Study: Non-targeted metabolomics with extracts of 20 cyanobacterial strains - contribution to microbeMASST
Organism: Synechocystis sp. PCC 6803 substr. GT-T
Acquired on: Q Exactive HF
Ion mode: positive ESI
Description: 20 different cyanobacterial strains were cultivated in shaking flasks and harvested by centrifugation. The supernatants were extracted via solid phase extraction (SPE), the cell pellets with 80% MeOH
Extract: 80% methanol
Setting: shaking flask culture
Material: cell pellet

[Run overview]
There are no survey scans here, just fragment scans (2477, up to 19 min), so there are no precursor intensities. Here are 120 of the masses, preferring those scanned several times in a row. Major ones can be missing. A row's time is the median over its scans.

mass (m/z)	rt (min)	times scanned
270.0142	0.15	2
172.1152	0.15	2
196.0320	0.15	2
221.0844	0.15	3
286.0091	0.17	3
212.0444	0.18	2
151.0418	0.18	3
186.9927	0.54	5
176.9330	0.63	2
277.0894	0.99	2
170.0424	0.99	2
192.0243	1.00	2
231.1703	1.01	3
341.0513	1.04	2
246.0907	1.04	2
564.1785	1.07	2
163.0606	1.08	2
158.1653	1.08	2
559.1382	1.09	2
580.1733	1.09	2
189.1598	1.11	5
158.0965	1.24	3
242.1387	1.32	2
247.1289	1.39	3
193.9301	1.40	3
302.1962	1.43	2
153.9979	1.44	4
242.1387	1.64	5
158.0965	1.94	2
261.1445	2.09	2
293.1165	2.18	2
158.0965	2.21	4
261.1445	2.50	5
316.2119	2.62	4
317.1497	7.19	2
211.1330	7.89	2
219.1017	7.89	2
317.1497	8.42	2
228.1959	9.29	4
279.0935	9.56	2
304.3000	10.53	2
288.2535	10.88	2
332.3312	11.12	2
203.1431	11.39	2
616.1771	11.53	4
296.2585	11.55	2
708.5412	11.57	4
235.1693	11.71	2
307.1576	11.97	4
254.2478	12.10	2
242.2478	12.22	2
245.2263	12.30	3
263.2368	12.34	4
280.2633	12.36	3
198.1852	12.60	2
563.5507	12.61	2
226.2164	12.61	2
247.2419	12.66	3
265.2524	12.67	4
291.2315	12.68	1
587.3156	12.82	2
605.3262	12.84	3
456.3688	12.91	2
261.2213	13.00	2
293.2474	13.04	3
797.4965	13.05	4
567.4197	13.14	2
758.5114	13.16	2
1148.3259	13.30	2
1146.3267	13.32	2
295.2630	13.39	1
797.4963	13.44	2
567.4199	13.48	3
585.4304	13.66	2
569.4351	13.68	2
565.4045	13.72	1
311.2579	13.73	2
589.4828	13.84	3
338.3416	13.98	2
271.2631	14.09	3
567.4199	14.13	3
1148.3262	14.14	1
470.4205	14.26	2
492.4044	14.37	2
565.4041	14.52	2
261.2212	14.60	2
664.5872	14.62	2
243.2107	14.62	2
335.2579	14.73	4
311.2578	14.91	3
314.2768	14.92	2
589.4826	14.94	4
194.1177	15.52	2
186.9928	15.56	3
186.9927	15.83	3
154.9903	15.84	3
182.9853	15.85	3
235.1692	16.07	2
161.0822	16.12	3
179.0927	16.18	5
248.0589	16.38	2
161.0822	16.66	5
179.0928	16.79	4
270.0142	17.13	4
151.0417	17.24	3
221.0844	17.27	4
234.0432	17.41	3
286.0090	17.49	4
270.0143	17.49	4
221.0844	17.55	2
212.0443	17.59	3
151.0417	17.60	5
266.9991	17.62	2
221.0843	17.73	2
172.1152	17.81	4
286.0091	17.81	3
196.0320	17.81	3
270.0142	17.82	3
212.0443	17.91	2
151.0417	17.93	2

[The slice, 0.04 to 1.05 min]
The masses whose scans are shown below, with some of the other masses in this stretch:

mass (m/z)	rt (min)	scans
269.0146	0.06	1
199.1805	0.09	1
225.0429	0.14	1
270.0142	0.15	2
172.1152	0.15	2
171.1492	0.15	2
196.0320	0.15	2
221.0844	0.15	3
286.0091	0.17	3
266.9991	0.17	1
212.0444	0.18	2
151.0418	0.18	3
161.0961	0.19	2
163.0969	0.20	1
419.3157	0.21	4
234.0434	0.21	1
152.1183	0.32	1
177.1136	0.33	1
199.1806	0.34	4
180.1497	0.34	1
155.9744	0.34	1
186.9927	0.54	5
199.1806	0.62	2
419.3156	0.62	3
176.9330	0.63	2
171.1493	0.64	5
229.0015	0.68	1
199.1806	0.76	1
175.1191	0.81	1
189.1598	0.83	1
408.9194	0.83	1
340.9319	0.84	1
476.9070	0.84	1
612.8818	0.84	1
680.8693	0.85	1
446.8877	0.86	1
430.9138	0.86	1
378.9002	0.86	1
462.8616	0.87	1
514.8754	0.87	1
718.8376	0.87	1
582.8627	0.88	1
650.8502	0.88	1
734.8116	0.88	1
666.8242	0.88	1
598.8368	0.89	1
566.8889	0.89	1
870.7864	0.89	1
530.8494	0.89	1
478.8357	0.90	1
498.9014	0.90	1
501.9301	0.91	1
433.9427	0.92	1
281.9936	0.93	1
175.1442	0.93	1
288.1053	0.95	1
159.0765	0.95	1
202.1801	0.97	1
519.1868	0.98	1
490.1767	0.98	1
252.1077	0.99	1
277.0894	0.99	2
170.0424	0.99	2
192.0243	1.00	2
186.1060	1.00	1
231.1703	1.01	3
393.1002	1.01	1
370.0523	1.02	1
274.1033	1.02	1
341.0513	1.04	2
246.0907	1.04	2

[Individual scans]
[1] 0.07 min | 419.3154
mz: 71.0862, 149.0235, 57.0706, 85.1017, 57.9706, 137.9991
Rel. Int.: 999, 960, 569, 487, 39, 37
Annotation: Best formula C26H42O4 as [M+H]+; not identified further.
Assigned peaks:
- 149.0235 C8H5O3+
- 85.1017 C6H13+
- 71.0862 C5H11+
- 57.0706 C4H9+

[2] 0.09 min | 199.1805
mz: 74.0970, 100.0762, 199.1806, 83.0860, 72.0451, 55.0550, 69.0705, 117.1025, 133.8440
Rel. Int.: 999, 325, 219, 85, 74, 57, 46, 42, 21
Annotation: C11H23N2O+; most likely C11H22N2O as [M+H]+. No structure assigned. (p = 0.96). Class: Organic carbonic acids and derivatives.
Assigned peaks:
- 199.1806 C11H23N2O+ (precursor)
- 117.1025 C5H13N2O+ (loss of C6H10)
- 100.0762 C5H10NO+ (loss of C6H13N)
- 83.0860 C6H11+
- 74.0970 C4H12N+
- 72.0451 C3H6NO+
- 69.0705 C5H9+
- 55.0550 C4H7+
Structure candidates for C11H22N2O [M+H]+, most likely first:
- 3-cyclohexyl-1,1-diethylurea, CCN(CC)C(=O)NC1CCCCC1 20%
- other 80%

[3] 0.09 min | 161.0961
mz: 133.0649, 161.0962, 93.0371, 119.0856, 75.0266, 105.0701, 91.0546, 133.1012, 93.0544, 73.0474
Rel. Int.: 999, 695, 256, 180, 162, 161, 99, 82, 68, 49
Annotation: The ion is C11H13O+. (p = 1.00).
Assigned peaks:
- 161.0962 C11H13O+ (precursor)
- 133.1012 C10H13+ (loss of CO)
- 133.0649 C9H9O+ (loss of C2H4)
- 119.0856 C9H11+ (loss of C2H2O)
- 105.0701 C8H9+ (loss of C3H4O)
- 91.0546 C7H7+ (loss of C4H6O)

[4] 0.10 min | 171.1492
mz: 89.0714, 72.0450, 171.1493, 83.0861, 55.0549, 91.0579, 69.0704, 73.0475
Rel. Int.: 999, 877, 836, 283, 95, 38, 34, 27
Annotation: C9H19N2O+; most likely C9H18N2O as [M+H]+. No structure assigned. (p = 0.90).
Assigned peaks:
- 171.1493 C9H19N2O+ (precursor)
- 89.0714 C3H9N2O+ (loss of C6H10)
- 83.0861 C6H11+ (loss of C3H8N2O)
- 72.0450 C3H6NO+ (loss of C6H13N)
- 55.0549 C4H7+
Structure candidates for C9H18N2O [M+H]+, most likely first:
- 3-Cyclohexyl-1,1-dimethylurea, CN(C)C(=O)NC1CCCCC1 28%
- other 72%

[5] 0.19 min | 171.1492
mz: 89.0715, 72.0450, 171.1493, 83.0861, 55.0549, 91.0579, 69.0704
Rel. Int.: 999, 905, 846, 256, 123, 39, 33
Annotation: C9H19N2O+; most likely C9H18N2O as [M+H]+. No structure assigned. (p = 0.90).
Assigned peaks:
- 171.1493 C9H19N2O+ (precursor)
- 89.0715 C3H9N2O+ (loss of C6H10)
- 83.0861 C6H11+ (loss of C3H8N2O)
- 72.0450 C3H6NO+ (loss of C6H13N)
- 55.0549 C4H7+
Structure candidates for C9H18N2O [M+H]+, most likely first:
- 3-Cyclohexyl-1,1-dimethylurea, CN(C)C(=O)NC1CCCCC1 28%
- other 72%

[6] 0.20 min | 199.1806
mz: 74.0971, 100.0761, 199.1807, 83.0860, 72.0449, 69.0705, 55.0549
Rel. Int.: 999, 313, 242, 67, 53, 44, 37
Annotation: C11H23N2O+; most likely C11H22N2O as [M+H]+. No structure assigned. (p = 0.96).
Assigned peaks:
- 199.1807 C11H23N2O+ (precursor)
- 100.0761 C5H10NO+ (loss of C6H13N)
- 83.0860 C6H11+
- 74.0971 C4H12N+
- 72.0449 C3H6NO+
- 69.0705 C5H9+
Structure candidates for C11H22N2O [M+H]+, most likely first:
- 3-cyclohexyl-1,1-diethylurea, CCN(CC)C(=O)NC1CCCCC1 20%
- other 80%

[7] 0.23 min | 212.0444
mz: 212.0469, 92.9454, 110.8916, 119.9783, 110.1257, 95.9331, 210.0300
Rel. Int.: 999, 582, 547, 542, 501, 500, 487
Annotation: Likely inorganic or metal-containing ion. (p = 0.65)

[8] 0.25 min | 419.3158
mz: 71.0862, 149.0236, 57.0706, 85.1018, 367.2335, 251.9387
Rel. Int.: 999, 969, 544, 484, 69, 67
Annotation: Formula C26H42O4 ([M+H]+), rings plus double bonds: 6. No structure assigned.
Assigned peaks:
- 149.0236 C8H5O3+
- 85.1018 C6H13+
- 71.0862 C5H11+
- 57.0706 C4H9+

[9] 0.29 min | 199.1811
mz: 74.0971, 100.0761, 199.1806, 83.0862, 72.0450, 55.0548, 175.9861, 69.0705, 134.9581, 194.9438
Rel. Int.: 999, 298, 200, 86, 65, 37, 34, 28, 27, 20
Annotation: C11H23N2O+; most likely C11H22N2O as [M+H]+. No structure assigned. (p = 0.96). Class: Organic carbonic acids and derivatives.
Assigned peaks:
- 199.1806 C11H23N2O+ (precursor)
- 100.0761 C5H10NO+ (loss of C6H13N)
- 83.0862 C6H11+
- 74.0971 C4H12N+
- 72.0450 C3H6NO+
Structure candidates for C11H22N2O [M+H]+, most likely first:
- 3-cyclohexyl-1,1-diethylurea, CCN(CC)C(=O)NC1CCCCC1 20%
- other 80%

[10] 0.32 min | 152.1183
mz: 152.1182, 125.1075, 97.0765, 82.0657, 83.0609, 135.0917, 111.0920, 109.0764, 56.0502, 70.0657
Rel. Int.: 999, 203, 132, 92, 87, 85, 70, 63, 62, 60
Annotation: The ion is C8H14N3+. (p = 0.99).
Assigned peaks:
- 152.1182 C8H14N3+ (precursor)
- 135.0917 C8H11N2+ (loss of NH3)
- 125.1075 C7H13N2+ (loss of HCN)
- 111.0920 C6H11N2+ (loss of C2H3N)
- 109.0764 C6H9N2+ (loss of C2H5N)
- 97.0765 C5H9N2+ (loss of C3H5N)
- 83.0609 C4H7N2+ (loss of C4H7N)
- 82.0657 C5H8N+ (loss of C3H6N2)
- 70.0657 C4H8N+ (loss of C4H6N2)
- 56.0502 C3H6N+ (loss of C5H8N2)

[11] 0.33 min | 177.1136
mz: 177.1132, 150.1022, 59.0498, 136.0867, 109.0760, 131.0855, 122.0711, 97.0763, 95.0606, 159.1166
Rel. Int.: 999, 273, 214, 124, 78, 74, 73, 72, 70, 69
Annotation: Best ion formula, uncertain: C9H13N4+. (p = 0.88).
Assigned peaks:
- 177.1132 C9H13N4+ (precursor)
- 150.1022 C8H12N3+ (loss of HCN)
- 136.0867 C7H10N3+ (loss of C2H3N)
- 122.0711 C6H8N3+ (loss of C3H5N)
- 109.0760 C6H9N2+ (loss of C3H4N2)
- 97.0763 C5H9N2+ (loss of C4H4N2)
- 95.0606 C5H7N2+ (loss of C4H6N2)

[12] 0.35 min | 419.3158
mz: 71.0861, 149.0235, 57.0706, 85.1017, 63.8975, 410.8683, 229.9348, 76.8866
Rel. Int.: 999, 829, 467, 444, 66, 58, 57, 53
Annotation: Formula only (level 4): C26H42O4, [M+H]+.
Assigned peaks:
- 149.0235 C8H5O3+
- 85.1017 C6H13+
- 71.0861 C5H11+
- 57.0706 C4H9+

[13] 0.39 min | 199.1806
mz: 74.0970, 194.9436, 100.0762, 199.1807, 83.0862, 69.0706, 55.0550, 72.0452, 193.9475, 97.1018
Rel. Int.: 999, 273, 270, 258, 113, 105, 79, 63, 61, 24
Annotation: C11H23N2O+; most likely C11H22N2O as [M+H]+. No structure assigned. (p = 0.94).
Assigned peaks:
- 199.1807 C11H23N2O+ (precursor)
- 100.0762 C5H10NO+ (loss of C6H13N)
- 83.0862 C6H11+
- 74.0970 C4H12N+
- 72.0452 C3H6NO+
- 69.0706 C5H9+
- 55.0550 C4H7+
Structure candidates for C11H22N2O [M+H]+, most likely first:
- 3-cyclohexyl-1,1-diethylurea, CCN(CC)C(=O)NC1CCCCC1 20%
- other 80%

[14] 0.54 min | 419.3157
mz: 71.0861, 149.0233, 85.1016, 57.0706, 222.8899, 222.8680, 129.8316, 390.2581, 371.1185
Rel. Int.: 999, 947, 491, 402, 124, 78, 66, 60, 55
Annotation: Best formula C26H42O4 as [M+H]+; not identified further.
Assigned peaks:
- 149.0233 C8H5O3+
- 85.1016 C6H13+
- 71.0861 C5H11+
- 57.0706 C4H9+

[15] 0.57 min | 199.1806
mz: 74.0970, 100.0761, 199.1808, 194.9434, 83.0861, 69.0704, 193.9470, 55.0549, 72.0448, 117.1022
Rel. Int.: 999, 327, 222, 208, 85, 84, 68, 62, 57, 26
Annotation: C11H23N2O+; most likely C11H22N2O as [M+H]+. No structure assigned. (p = 0.94). Class: Organic carbonic acids and derivatives.
Assigned peaks:
- 199.1808 C11H23N2O+ (precursor)
- 100.0761 C5H10NO+ (loss of C6H13N)
- 83.0861 C6H11+
- 74.0970 C4H12N+
- 72.0448 C3H6NO+
- 69.0704 C5H9+
- 55.0549 C4H7+
Structure candidates for C11H22N2O [M+H]+, most likely first:
- 3-cyclohexyl-1,1-diethylurea, CCN(CC)C(=O)NC1CCCCC1 20%
- other 80%

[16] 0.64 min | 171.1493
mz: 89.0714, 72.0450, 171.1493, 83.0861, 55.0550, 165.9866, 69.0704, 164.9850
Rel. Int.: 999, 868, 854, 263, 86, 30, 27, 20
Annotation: C9H19N2O+; most likely C9H18N2O as [M+H]+. No structure assigned. (p = 0.90).
Assigned peaks:
- 171.1493 C9H19N2O+ (precursor)
- 89.0714 C3H9N2O+ (loss of C6H10)
- 83.0861 C6H11+ (loss of C3H8N2O)
- 72.0450 C3H6NO+ (loss of C6H13N)
- 55.0550 C4H7+
Structure candidates for C9H18N2O [M+H]+, most likely first:
- 3-Cyclohexyl-1,1-dimethylurea, CN(C)C(=O)NC1CCCCC1 28%
- other 72%

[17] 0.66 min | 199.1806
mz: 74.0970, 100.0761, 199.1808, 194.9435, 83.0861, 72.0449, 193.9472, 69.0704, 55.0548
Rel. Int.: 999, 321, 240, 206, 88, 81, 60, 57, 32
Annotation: C11H23N2O+; most likely C11H22N2O as [M+H]+. No structure assigned. (p = 0.95). Class: Organic carbonic acids and derivatives.
Assigned peaks:
- 199.1808 C11H23N2O+ (precursor)
- 100.0761 C5H10NO+ (loss of C6H13N)
- 83.0861 C6H11+
- 74.0970 C4H12N+
- 72.0449 C3H6NO+
- 69.0704 C5H9+
Structure candidates for C11H22N2O [M+H]+, most likely first:
- 3-cyclohexyl-1,1-diethylurea, CCN(CC)C(=O)NC1CCCCC1 20%
- other 80%

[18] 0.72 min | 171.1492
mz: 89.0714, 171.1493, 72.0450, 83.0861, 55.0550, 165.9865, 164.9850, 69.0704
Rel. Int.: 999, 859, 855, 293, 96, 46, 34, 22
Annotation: C9H19N2O+; most likely C9H18N2O as [M+H]+. No structure assigned. (p = 0.90).
Assigned peaks:
- 171.1493 C9H19N2O+ (precursor)
- 89.0714 C3H9N2O+ (loss of C6H10)
- 83.0861 C6H11+ (loss of C3H8N2O)
- 72.0450 C3H6NO+ (loss of C6H13N)
- 55.0550 C4H7+
Structure candidates for C9H18N2O [M+H]+, most likely first:
- 3-Cyclohexyl-1,1-dimethylurea, CN(C)C(=O)NC1CCCCC1 28%
- other 72%

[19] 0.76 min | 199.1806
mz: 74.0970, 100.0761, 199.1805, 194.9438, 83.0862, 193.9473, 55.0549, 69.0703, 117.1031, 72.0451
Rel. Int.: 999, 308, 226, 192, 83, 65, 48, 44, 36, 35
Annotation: C11H23N2O+; most likely C11H22N2O as [M+H]+. No structure assigned. (p = 0.94). Class: Organic carbonic acids and derivatives.
Assigned peaks:
- 199.1805 C11H23N2O+ (precursor)
- 100.0761 C5H10NO+ (loss of C6H13N)
- 83.0862 C6H11+
- 74.0970 C4H12N+
- 69.0703 C5H9+
- 55.0549 C4H7+
Structure candidates for C11H22N2O [M+H]+, most likely first:
- 3-cyclohexyl-1,1-diethylurea, CCN(CC)C(=O)NC1CCCCC1 20%
- other 80%

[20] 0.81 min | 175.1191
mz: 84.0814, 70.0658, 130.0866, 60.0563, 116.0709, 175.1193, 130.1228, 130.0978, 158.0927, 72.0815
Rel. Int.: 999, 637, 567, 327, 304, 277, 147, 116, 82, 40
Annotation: Arginine, NC(N)=NCCCC(N)C(=O)O; C6H14N4O2, [M+H]+. No standard was run. (p = 0.92). Class: Carboxylic acids and derivatives.
Assigned peaks:
- 175.1193 C6H15N4O2+ (precursor)
- 158.0927 C6H12N3O2+ (loss of NH3)
- 130.0978 C5H12N3O+ (loss of CH3NO)
- 116.0709 C5H10NO2+ (loss of CH5N3)
- 84.0814 C5H10N+ (loss of CH5N3O2)
- 72.0815 C4H10N+
- 70.0658 C4H8N+
Structure candidates for C6H14N4O2 [M+H]+, most likely first:
- Arginine, NC(N)=NCCCC(N)C(=O)O 92%
- other 8%

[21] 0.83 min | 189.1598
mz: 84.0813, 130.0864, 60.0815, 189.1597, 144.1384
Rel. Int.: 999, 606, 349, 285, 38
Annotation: The ion is C9H21N2O2+. (p = 1.00). Class: Carboxylic acids and derivatives.
Assigned peaks:
- 189.1597 C9H21N2O2+ (precursor)
- 130.0864 C6H12NO2+ (loss of C3H9N)
- 84.0813 C5H10N+
- 60.0815 C3H10N+

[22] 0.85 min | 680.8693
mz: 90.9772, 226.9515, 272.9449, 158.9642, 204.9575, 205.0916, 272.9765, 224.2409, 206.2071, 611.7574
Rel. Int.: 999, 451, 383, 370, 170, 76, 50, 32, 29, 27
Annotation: Likely inorganic or metal-containing ion. (p = 0.80)

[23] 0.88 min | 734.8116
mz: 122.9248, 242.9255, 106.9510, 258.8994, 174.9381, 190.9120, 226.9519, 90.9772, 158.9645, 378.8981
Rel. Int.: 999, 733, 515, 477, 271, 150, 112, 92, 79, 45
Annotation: Reads as salt cluster ion (C10O10F15Na4K2+). (p = 0.88)

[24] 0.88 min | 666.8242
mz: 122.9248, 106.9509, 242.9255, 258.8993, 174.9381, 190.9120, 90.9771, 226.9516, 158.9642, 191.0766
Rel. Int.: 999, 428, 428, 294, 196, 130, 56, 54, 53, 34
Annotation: Likely inorganic or metal-containing ion. (p = 0.80)

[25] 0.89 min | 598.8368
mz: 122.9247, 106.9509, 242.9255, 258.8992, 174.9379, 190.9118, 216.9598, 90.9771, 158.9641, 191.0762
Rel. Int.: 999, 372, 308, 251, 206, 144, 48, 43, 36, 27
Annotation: Likely inorganic or metal-containing ion. (p = 0.80)

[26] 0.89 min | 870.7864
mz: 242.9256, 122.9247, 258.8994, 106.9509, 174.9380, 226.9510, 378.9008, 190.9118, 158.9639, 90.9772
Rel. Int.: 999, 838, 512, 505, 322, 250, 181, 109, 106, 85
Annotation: Reads as salt cluster ion (C12O12F18Na5K2+). (p = 0.83)

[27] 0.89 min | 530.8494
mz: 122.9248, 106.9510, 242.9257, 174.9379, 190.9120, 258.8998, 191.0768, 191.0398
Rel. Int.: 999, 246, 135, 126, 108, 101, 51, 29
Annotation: Likely inorganic or metal-containing ion. (p = 0.80)

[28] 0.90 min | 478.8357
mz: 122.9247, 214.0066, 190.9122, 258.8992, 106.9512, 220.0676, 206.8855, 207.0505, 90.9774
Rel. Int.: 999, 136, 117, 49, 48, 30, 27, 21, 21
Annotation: Likely inorganic or metal-containing ion. (p = 0.80)

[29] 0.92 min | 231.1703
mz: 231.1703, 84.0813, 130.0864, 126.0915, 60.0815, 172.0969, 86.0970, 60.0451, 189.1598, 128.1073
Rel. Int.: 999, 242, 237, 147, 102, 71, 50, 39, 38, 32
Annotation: [M]+ of C11H23N2O3, probably (5-acetamido-5-carboxypentyl)-trimethylazanium, CC(=O)NC(CCCC[N+](C)(C)C)C(=O)O. (p = 0.74).
Assigned peaks:
- 231.1703 C11H23N2O3+ (precursor)
- 189.1598 C9H21N2O2+ (loss of C2H2O)
- 172.0969 C8H14NO3+ (loss of C3H9N)
- 130.0864 C6H12NO2+
- 128.1073 C7H14NO+
- 126.0915 C7H12NO+
- 86.0970 C5H12N+
- 84.0813 C5H10N+
- 60.0815 C3H10N+ protonated trimethylamine
- 60.0451 C2H6NO+
Structure candidates for C11H23N2O3 [M]+, most likely first:
- (5-acetamido-5-carboxypentyl)-trimethylazanium, CC(=O)NC(CCCC[N+](C)(C)C)C(=O)O 74%
- other 26%

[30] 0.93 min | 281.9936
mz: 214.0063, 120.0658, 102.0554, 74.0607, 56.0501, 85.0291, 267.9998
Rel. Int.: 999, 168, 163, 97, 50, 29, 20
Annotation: Fragments with one fitting formula: 74.0607 C3H8NO+. Formula: undetermined. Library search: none.

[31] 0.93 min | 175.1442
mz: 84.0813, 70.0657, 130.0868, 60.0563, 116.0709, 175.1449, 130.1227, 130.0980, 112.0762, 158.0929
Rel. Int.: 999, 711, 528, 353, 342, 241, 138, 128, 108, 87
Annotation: Best ion formula, uncertain: C8H19N2O2+. This spectrum alone may not be enough to confirm it. (p = 0.84).
Assigned peaks:
- 175.1449 C8H19N2O2+ (precursor)
- 130.1227 C7H16NO+ (loss of CH3NO)
- 130.0868 C6H12NO2+ (loss of C2H7N)
- 116.0709 C5H10NO2+ (loss of C3H9N)
- 112.0762 C6H10NO+
- 84.0813 C5H10N+ (loss of C3H9NO2)
- 70.0657 C4H8N+

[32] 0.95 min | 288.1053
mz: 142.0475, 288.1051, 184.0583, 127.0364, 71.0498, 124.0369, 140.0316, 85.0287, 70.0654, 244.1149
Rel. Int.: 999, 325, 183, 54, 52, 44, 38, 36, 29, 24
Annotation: Best ion formula, uncertain: C10H19NNaO7+. (p = 0.80).
Assigned peaks:
- 288.1051 C10H19NNaO7+ (precursor)
- 184.0583 C6H11NNaO4+
- 142.0475 C4H9NNaO3+
- 127.0364 C4H8NaO3+
- 124.0369 C4H7NNaO2+
- 71.0498 C4H7O+

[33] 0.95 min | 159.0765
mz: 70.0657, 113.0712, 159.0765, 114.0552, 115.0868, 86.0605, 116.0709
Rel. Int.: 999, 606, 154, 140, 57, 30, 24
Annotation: C6H11N2O3+; most likely C6H10N2O3 as [M+H]+. No structure assigned. (p = 0.86). Class: Carboxylic acids and derivatives.
Assigned peaks:
- 159.0765 C6H11N2O3+ (precursor)
- 115.0868 C5H11N2O+ (loss of CO2)
- 114.0552 C5H8NO2+ (loss of CH3NO)
- 113.0712 C5H9N2O+ (loss of CH2O2)
- 70.0657 C4H8N+ (loss of C2H3NO3)
Structure candidates for C6H10N2O3 [M+H]+, most likely first:
- NC(CCCN=C=O)C(=O)O (in silico) 9%
- 2-oxo-1,3-diazepane-4-carboxylic acid, O=C1NCCCC(C(=O)O)N1 7%
- other 84%

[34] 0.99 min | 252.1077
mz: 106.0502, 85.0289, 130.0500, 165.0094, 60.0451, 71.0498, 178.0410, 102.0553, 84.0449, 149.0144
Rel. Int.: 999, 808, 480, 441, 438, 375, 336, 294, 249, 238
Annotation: C9H18NO7+; most likely C9H17NO7 as [M+H]+. No structure assigned. (p = 0.92). Class: Carboxylic acids and derivatives.
Assigned peaks:
- 130.0500 C5H8NO3+
- 106.0502 C3H8NO3+
- 102.0553 C4H8NO2+
- 85.0289 C4H5O2+
- 84.0449 C4H6NO+
- 71.0498 C4H7O+
- 60.0451 C2H6NO+
Structure candidates for C9H17NO7 [M+H]+, most likely first:
- CC1OC(NC(CO)C(=O)O)C(O)C(O)C1O 38%
- CC1OC(OCC(N)C(=O)O)C(O)C(O)C1O 13%
- other 49%

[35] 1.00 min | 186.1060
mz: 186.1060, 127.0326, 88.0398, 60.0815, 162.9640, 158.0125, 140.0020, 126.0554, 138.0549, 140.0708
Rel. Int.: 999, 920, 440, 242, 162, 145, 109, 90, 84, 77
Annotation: The ion is C8H16N3S+. A better scan would help confirm this. (p = 0.98).
Assigned peaks:
- 186.1060 C8H16N3S+ (precursor)
- 127.0326 C5H7N2S+ (loss of C3H9N)
- 60.0815 C3H10N+
Structure candidates for C8H16N3S [M]+, most likely first:
- C[N+](C)(C)CCc1c[nH]c(=S)[nH]1 23%
- other 77%

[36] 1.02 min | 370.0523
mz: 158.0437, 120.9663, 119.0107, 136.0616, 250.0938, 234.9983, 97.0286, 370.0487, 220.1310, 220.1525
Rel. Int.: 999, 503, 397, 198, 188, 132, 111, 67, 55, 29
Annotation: Level 2: adenosine 5'-monophosphate | C10H14N5O7P | [M+Na]+ | Nc1ncnc2c1ncn2C1OC(COP(=O)(O)O)C(O)C1O.
Assigned peaks:
- 119.0107 C5H4NaO2+
- 97.0286 C5H5O2+

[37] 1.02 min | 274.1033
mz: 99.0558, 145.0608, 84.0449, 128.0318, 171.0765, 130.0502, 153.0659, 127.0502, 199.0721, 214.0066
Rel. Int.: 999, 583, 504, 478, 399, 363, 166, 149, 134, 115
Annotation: [M+H]+ of C10H15N3O6; best candidate, uncertain: C=C(NC(=O)CCC(N)C(=O)O)C(=O)NCC(=O)O. (p = 0.52). Class: Carboxylic acids and derivatives.
Assigned peaks:
- 199.0721 C8H11N2O4+ (loss of C2H5NO2)
- 171.0765 C7H11N2O3+
- 153.0659 C7H9N2O2+
- 145.0608 C5H9N2O3+
- 130.0502 C5H8NO3+
- 127.0502 C5H7N2O2+
- 99.0558 C4H7N2O+
- 84.0449 C4H6NO+
Structure candidates for C10H15N3O6 [M+H]+, most likely first:
- C=C(NC(=O)CCC(N)C(=O)O)C(=O)NCC(=O)O 52%
- other 48%

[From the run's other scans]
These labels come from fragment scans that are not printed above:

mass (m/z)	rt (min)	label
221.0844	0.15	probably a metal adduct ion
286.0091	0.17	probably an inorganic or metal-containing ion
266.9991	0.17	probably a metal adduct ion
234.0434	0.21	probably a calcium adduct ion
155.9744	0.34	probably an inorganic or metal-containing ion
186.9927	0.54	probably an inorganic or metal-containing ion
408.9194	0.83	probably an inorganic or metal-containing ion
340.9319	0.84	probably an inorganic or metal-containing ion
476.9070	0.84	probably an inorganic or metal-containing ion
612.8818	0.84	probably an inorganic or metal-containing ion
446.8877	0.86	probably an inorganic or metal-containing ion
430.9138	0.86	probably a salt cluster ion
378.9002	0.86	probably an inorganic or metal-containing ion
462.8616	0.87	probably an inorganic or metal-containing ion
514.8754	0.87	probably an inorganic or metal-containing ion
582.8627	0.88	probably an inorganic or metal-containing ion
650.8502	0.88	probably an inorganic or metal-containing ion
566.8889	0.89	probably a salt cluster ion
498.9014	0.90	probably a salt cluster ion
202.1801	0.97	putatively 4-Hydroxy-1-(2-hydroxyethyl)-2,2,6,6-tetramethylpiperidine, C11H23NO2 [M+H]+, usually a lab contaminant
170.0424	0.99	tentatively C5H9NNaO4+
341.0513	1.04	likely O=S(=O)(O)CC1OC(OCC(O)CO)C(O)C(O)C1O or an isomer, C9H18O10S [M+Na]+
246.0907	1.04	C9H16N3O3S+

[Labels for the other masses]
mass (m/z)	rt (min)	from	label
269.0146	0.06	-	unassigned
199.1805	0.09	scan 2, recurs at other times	probably C11H22N2O [M+H]+ (perhaps background, or a peak's tail)
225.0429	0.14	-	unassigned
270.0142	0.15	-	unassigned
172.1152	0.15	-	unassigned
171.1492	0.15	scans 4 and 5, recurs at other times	probably C9H18N2O [M+H]+ (perhaps background, or a peak's tail)
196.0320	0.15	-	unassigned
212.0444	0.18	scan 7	probably an inorganic or metal-containing ion
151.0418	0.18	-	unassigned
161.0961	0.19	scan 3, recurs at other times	C11H13O+ (perhaps background, or a peak's tail)
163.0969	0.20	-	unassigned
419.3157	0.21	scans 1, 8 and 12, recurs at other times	probably C26H42O4 [M+H]+ (perhaps background, or a peak's tail)
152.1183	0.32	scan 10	C8H14N3+
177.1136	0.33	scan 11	tentatively C9H13N4+
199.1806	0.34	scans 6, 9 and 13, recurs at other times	probably C11H22N2O [M+H]+ (perhaps background, or a peak's tail)
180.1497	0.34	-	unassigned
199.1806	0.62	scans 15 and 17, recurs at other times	probably C11H22N2O [M+H]+ (perhaps background, or a peak's tail)
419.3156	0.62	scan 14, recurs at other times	probably C26H42O4 [M+H]+ (perhaps background, or a peak's tail)
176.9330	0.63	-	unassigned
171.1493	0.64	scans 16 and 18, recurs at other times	probably C9H18N2O [M+H]+ (perhaps background, or a peak's tail)
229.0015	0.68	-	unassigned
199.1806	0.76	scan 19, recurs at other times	probably C11H22N2O [M+H]+ (perhaps background, or a peak's tail)
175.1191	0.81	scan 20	Arginine, C6H14N4O2 [M+H]+
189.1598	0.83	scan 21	C9H21N2O2+
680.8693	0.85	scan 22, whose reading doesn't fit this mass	unassigned
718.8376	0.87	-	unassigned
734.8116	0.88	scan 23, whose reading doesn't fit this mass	unassigned
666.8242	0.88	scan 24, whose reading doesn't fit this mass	unassigned
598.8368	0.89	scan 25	probably an inorganic or metal-containing ion
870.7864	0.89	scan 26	probably a salt cluster ion
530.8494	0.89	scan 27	probably an inorganic or metal-containing ion
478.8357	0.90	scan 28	probably an inorganic or metal-containing ion
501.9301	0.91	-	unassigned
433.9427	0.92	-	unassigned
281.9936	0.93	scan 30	unassigned
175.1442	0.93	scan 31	tentatively C8H19N2O2+
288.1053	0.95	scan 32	tentatively C10H19NNaO7+
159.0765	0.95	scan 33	probably C6H10N2O3 [M+H]+
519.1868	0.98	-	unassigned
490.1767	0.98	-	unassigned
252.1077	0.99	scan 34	probably C9H17NO7 [M+H]+
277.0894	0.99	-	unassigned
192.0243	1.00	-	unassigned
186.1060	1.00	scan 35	probably C8H16N3S+
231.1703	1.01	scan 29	likely (5-acetamido-5-carboxypentyl)-trimethylazanium, C11H23N2O3 [M]+
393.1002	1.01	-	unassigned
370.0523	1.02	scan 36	putatively adenosine 5'-monophosphate, C10H14N5O7P [M+Na]+
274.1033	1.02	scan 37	tentatively C=C(NC(=O)CCC(N)C(=O)O)C(=O)NCC(=O)O, C10H15N3O6 [M+H]+